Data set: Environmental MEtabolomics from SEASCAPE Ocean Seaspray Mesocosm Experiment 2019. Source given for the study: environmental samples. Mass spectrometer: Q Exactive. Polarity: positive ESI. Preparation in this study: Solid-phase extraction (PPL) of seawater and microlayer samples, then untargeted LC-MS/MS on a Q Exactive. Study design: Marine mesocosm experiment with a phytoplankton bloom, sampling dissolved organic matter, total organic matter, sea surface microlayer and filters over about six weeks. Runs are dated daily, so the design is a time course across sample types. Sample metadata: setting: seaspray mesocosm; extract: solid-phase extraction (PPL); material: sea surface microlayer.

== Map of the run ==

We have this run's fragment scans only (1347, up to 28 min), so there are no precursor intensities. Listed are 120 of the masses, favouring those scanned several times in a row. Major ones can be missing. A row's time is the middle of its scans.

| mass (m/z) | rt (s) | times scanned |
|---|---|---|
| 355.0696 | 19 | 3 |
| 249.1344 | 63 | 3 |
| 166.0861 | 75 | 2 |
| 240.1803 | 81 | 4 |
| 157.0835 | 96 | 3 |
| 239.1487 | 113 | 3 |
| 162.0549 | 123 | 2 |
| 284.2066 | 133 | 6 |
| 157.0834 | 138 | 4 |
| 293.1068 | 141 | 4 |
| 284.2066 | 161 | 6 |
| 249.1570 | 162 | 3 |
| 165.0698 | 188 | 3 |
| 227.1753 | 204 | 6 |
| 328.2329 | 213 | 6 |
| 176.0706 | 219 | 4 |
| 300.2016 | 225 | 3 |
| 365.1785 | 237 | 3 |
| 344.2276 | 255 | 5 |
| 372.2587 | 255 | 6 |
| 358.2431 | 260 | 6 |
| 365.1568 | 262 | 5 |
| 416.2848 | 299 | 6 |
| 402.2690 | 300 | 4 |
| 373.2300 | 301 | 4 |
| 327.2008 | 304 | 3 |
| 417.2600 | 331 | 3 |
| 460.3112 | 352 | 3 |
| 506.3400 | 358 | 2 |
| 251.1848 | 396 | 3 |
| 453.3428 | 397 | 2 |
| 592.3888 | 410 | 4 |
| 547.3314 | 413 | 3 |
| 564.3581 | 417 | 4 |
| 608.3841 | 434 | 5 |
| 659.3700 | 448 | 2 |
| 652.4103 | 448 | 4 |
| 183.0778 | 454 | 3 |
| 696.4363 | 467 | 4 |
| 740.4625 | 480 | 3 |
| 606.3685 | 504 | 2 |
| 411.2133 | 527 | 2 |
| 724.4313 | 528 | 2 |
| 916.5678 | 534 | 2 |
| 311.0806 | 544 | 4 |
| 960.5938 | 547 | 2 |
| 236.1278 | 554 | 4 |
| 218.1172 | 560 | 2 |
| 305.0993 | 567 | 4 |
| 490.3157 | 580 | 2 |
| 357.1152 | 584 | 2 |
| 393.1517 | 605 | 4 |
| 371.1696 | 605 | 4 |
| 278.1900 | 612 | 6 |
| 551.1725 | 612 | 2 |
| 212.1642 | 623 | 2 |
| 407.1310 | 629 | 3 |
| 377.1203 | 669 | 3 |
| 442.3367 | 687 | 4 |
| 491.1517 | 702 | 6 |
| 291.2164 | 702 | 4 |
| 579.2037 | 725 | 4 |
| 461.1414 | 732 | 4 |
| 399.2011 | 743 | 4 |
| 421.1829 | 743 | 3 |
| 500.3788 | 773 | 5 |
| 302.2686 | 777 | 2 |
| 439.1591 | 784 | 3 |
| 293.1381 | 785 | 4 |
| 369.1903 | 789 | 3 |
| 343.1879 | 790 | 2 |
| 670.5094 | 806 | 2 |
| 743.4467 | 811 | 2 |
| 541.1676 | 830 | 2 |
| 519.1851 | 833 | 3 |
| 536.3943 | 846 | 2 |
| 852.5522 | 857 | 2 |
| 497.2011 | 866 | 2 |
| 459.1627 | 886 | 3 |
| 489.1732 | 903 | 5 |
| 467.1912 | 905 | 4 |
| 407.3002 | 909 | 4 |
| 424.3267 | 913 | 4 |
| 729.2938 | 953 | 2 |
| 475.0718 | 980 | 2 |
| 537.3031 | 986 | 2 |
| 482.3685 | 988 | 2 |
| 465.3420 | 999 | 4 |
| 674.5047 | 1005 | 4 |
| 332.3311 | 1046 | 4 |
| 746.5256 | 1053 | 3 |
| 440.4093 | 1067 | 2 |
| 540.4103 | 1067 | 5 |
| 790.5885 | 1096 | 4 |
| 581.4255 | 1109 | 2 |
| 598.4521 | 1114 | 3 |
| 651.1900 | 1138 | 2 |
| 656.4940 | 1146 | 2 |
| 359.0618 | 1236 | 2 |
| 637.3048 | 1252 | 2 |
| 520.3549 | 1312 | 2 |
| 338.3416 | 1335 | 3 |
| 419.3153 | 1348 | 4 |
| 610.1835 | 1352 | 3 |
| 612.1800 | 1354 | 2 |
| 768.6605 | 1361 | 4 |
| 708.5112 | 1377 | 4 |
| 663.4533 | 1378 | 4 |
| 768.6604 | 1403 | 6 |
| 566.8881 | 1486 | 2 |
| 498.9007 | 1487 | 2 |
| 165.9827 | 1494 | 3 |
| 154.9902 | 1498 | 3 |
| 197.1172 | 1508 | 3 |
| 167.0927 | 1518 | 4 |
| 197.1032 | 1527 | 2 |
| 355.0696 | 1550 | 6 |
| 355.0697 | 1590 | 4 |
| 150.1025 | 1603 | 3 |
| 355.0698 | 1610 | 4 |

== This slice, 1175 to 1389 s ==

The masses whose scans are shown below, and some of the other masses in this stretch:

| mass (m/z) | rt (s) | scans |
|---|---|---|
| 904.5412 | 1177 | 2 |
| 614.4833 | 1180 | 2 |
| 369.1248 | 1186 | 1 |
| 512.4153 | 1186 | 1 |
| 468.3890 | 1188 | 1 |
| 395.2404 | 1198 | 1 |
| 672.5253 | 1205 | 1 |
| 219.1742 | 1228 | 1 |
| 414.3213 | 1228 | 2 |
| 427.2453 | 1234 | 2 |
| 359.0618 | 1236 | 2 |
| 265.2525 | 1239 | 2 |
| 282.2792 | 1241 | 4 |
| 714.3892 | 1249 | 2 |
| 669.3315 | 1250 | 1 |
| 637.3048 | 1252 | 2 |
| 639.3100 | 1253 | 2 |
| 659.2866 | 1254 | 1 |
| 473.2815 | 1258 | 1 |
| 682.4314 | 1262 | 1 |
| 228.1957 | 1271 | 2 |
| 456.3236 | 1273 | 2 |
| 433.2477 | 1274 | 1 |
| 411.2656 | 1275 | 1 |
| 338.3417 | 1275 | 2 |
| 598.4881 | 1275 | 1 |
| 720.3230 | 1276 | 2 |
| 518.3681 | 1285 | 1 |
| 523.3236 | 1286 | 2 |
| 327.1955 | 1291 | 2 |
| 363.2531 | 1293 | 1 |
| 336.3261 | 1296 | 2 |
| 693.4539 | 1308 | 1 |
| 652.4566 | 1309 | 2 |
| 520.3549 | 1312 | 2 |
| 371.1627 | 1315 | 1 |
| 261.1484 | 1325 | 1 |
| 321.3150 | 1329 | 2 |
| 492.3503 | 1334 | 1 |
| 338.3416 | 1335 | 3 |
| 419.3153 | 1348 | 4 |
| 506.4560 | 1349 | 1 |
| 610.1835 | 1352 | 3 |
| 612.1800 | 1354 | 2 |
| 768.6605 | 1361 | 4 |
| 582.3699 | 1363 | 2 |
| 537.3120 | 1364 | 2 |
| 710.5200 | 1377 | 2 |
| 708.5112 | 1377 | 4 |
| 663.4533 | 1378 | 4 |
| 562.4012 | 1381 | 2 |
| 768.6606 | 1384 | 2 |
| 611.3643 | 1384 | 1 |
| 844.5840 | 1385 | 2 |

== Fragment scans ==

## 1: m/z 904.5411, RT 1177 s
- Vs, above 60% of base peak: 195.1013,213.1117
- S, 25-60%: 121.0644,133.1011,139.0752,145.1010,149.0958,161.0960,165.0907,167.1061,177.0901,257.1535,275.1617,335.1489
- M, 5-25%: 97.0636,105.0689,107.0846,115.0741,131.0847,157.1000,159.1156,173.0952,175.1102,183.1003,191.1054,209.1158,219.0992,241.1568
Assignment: C49H78NO14+; most likely C49H74O14 as [M+NH4]+. No structure assigned.

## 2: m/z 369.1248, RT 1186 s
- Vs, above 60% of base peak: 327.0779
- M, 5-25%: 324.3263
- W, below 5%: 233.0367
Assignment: Assigned ions: 327.0779 C18H16O4P+, 233.0367 C12H10O3P+. C21H22O4P+; most likely C21H21O4P as [M+H]+. No structure assigned.

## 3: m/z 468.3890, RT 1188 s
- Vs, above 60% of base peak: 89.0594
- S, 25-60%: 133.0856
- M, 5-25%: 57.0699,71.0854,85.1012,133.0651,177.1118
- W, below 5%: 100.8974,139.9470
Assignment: C24H54NO7+; most likely C24H50O7 as [M+NH4]+. No structure assigned.
Candidates for C24H50O7 [M+NH4]+, with the chance of each:
- 56% Hexaethylene glycol monododecyl ether, CCCCCCCCCCCCOCCOCCOCCOCCOCCOCCO
- 44% something else

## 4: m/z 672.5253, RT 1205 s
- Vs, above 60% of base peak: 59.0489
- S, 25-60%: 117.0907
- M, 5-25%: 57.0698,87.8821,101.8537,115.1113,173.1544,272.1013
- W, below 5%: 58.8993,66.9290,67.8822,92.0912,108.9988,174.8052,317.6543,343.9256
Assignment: Tentative composition C34H74NO11+. This ion alone may not settle the call.

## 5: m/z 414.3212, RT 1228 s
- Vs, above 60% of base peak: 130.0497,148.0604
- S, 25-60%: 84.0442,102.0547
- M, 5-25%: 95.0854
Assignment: Glu-C18:0, C23H43NO5, [M+H]+, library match (level 2). SMILES CCCCCCCCCCCCCCCCCC(=O)NC(CCC(=O)O)C(=O)O Chain, branch and double-bond positions are not determined.

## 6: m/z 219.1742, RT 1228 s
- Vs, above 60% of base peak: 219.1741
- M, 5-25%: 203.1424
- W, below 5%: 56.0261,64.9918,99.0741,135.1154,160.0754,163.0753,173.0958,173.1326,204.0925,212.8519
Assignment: Precursor loses C2H6O to 173.1326. Tentative composition C15H23O+.

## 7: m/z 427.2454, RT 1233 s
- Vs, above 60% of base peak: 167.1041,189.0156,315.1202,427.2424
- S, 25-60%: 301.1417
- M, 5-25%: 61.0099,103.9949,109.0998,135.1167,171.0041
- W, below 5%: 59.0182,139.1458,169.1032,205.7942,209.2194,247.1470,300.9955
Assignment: C24H36NaO5+; most likely C24H36O5 as [M+Na]+. No structure assigned.
Candidates for C24H36O5 [M+Na]+, with the chance of each:
- 8% CCCCC(CC)COC(=O)c1ccccc1C(=O)OCC(CC)CCC(C)=O (in silico)
- 5% 2-O-octanoyl 1-O-octyl benzene-1,2-dicarboxylate, CCCCCCCCOC(=O)c1ccccc1C(=O)OC(=O)CCCCCCC
- 87% something else

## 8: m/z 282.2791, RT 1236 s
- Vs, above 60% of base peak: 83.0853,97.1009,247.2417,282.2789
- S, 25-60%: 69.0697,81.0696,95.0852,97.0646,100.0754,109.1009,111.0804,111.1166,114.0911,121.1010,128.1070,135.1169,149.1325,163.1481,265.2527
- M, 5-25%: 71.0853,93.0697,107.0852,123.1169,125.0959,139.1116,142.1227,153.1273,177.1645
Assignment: Precursor loses NH3 to 265.2527, H2O + NH3 to 247.2417. Tentatively the lipid FA 18:1 amide (C18H35NO, [M+H]+).

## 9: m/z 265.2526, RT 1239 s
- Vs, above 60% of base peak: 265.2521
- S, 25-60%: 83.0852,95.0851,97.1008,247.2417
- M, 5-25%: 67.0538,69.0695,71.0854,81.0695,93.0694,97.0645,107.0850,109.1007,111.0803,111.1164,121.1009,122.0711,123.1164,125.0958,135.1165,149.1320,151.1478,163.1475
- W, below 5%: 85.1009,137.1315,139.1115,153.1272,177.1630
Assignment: Elutes with scan 8, and the two masses fit one molecule, C18H35NO, as [M+H]+ there and [M+H-NH3]+ here. That would make the ion C18H33O+.

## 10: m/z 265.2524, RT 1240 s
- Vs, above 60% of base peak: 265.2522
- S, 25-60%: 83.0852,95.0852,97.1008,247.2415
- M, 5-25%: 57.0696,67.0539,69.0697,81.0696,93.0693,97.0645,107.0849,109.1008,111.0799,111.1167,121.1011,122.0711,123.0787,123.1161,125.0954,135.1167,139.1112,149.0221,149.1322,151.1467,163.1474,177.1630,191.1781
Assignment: Comes out with scan 8, and together they fit one molecule, C18H35NO, as [M+H]+ there and [M+H-NH3]+ here. That would make the ion C18H33O+.

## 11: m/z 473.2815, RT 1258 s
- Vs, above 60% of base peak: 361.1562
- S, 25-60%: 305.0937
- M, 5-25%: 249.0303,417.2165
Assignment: C28H42O4P+; most likely C28H41O4P as [M+H]+. No structure assigned. Class: Organic phosphoric acids and derivatives.
Candidates for C28H41O4P [M+H]+, with the chance of each:
- 49% CC(C)(C)c1cc2c(c(C(C)(C)C)c1)OP(=O)(O)Oc1c-2cc(C(C)(C)C)cc1C(C)(C)C
- 51% something else

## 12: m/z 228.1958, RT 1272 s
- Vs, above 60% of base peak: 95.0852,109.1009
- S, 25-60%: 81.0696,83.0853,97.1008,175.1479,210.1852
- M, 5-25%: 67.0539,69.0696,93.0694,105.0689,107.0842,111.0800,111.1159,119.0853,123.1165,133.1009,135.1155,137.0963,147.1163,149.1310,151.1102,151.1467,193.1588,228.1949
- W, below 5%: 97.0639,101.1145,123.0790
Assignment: Composition C13H26NO2+; not identified further.

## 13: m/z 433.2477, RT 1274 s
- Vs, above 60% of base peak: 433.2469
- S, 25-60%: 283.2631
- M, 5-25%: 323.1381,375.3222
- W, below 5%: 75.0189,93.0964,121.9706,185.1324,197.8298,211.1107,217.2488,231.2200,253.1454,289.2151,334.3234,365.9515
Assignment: Candidate ion formulas, none certain: C19H37N4O5S+ 0.08.

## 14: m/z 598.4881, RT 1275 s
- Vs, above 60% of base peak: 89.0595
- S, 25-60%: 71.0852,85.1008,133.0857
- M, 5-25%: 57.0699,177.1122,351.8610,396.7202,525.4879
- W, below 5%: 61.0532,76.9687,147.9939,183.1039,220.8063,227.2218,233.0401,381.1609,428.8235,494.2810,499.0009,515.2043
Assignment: Tentatively CCCCCCCCCCCCCCCOCCOCCOCCOCCOCCOCCOCCOCCO or a related isomer (C31H64O9, [M+NH4]+). Class: Organooxygen compounds.

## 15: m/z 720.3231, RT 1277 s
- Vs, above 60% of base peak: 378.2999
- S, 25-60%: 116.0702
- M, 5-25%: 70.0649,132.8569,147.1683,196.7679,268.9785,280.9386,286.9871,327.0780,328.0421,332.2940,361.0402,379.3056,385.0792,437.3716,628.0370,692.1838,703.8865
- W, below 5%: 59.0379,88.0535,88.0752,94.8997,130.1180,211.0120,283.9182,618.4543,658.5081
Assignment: Fragments with one fitting formula: 116.0702 C5H10NO2+, 70.0649 C4H8N+.

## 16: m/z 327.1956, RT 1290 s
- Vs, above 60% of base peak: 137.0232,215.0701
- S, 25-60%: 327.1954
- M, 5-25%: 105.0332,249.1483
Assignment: Fragments: 215.0701 C13H11O3+, 137.0232 C7H5O3+. Composition C21H27O3+; not identified further.

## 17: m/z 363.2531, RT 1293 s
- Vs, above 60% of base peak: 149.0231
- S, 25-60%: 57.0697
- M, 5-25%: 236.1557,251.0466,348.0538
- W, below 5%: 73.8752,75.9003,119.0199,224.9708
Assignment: Composition C22H35O4+; not identified further.
Candidates for C22H34O4 [M+H]+, with the chance of each:
- 24% Diisoheptyl phthalate, CC(C)CCCCOC(=O)c1ccccc1C(=O)OCCCCC(C)C
- 15% Diheptyl phthalate, CCCCCCCOC(=O)c1ccccc1C(=O)OCCCCCCC
- 61% something else

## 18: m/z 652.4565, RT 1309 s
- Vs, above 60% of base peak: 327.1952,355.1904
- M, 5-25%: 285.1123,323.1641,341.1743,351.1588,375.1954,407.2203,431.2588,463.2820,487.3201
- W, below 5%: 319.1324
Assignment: Tentative composition C40H62NO6+.

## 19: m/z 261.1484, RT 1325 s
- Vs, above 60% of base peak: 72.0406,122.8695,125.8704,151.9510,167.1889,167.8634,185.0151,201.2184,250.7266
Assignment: Composition C16H21O3+; not identified further. This ion alone may not settle the call.

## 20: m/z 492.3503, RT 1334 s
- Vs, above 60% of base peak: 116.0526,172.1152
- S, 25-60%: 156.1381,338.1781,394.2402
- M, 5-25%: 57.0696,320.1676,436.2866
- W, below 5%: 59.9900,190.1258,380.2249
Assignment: Composition C29H50NO3S+; not identified further.

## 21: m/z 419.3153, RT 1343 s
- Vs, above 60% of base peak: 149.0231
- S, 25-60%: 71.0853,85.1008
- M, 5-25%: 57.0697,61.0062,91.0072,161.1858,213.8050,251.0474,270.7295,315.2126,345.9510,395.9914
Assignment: Candidate ion formulas, none certain: C26H43O4+ 0.76. Top candidate: [M+H]+ of C26H42O4. Under C26H43O4+: assigned ions: 149.0231 C8H5O3+, 85.1008 C6H13+, 71.0853 C5H11+, 57.0697 C4H9+. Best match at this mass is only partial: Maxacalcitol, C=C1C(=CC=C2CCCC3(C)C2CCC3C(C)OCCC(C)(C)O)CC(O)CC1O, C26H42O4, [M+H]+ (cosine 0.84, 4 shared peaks).

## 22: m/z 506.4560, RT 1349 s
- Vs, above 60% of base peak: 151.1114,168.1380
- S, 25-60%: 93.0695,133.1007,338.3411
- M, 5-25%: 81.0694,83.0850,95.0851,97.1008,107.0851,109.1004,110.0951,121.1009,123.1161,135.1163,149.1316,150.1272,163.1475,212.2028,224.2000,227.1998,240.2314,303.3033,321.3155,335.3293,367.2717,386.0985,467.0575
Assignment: Fragment formulas: 338.3411 C22H44NO+, 227.1998 C14H27O2+, 168.1380 C10H18NO+, 151.1114 C10H15O+, 133.1007 C10H13+, 93.0695 C7H9+. Composition C32H60NO3+; not identified further.

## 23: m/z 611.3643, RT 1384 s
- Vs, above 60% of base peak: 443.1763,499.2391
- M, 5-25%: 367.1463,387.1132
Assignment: Tentative composition C40H52O3P+. Class: Benzene and substituted derivatives.
Candidates for C40H51O3P [M+H]+, with the chance of each:
- 10% CC(C)(C)c1ccc(OP(Oc2ccc(-c3ccccc3)cc2)Oc2ccc(C(C)(C)C)cc2C(C)(C)C)c(C(C)(C)C)c1 (in silico)
- 90% something else

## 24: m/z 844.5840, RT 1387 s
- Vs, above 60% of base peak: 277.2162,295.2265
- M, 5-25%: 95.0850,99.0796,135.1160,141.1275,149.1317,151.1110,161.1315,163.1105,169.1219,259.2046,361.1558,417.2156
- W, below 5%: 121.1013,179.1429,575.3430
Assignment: Fragments with one fitting formula: 169.1219 C10H17O2+, 149.1317 C11H17+, 141.1275 C9H17O+, 135.1160 C10H15+, 95.0850 C7H11+.

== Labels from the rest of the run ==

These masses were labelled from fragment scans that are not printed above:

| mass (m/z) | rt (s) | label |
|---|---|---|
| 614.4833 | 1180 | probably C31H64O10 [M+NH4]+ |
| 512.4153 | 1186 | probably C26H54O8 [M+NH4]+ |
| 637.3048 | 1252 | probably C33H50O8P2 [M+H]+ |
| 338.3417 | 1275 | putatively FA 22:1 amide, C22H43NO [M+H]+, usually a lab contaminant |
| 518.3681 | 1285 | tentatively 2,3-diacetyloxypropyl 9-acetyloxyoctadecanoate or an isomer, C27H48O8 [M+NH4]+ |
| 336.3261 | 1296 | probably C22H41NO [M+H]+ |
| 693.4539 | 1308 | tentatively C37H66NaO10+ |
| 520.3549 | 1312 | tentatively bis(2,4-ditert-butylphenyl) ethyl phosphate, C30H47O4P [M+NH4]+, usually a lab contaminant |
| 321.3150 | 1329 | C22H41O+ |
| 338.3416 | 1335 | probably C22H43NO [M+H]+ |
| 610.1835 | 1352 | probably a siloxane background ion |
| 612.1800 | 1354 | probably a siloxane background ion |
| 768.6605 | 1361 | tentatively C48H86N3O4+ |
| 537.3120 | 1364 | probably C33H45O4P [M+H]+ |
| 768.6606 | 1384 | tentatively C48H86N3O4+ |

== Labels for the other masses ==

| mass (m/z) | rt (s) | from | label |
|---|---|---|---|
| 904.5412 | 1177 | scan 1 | probably C49H74O14 [M+NH4]+ |
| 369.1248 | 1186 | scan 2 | probably C21H21O4P [M+H]+ |
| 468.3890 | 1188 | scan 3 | probably C24H50O7 [M+NH4]+ |
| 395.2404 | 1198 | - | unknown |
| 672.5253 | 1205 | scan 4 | tentatively C34H74NO11+ |
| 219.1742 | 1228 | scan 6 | tentatively C15H23O+ |
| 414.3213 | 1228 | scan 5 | putatively Glu-C18:0 or an isomer, C23H43NO5 [M+H]+ |
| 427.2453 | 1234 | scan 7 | probably C24H36O5 [M+Na]+ |
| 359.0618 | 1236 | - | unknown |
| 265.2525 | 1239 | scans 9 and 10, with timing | probably [M+H-NH3]+ of the molecule that gives 282.2792 (tentatively FA 18:1 amide), usually a lab contaminant |
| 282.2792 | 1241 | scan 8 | tentatively FA 18:1 amide, C18H35NO [M+H]+, usually a lab contaminant |
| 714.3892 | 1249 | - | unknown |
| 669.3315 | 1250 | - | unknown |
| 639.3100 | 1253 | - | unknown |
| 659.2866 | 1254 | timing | probably [M+Na]+ of the molecule that gives 637.3048 (C33H50O8P2) |
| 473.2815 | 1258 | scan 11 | probably C28H41O4P [M+H]+ |
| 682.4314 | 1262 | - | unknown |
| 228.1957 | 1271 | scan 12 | C13H26NO2+ |
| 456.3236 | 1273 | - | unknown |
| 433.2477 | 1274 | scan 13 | unknown |
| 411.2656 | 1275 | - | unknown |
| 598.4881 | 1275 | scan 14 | tentatively CCCCCCCCCCCCCCCOCCOCCOCCOCCOCCOCCOCCOCCO or an isomer, C31H64O9 [M+NH4]+, usually a lab contaminant |
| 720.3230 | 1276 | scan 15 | unknown |
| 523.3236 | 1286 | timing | probably [M+Na]+ of the molecule that gives 518.3681 (C27H48O8) |
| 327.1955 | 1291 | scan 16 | C21H27O3+ |
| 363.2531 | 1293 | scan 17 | C22H35O4+ |
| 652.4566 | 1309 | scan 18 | tentatively C40H62NO6+ |
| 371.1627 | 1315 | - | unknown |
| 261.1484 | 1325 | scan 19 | probably C16H21O3+ |
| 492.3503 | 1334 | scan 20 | C29H50NO3S+ |
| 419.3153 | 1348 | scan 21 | unknown |
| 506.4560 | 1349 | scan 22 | C32H60NO3+ |
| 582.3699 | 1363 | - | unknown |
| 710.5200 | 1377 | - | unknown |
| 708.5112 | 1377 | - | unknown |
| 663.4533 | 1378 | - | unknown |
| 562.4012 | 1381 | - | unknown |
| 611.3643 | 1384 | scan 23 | tentatively C40H52O3P+ |
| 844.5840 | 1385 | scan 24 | unknown |

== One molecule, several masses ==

- At 1241 s, 2 masses probably come from one molecule, tentatively FA 18:1 amide (C18H35NO), usually a lab contaminant: 282.2792 [M+H]+ and 265.2525 [M+H-NH3]+.
- At 1252 s, 2 masses probably come from one molecule, C33H50O8P2: 637.3048 [M+H]+ and 659.2866 [M+Na]+.
- At 1285 s, 2 masses probably come from one molecule, tentatively 2,3-diacetyloxypropyl 9-acetyloxyoctadecanoate or an isomer (C27H48O8): 518.3681 [M+NH4]+ and 523.3236 [M+Na]+.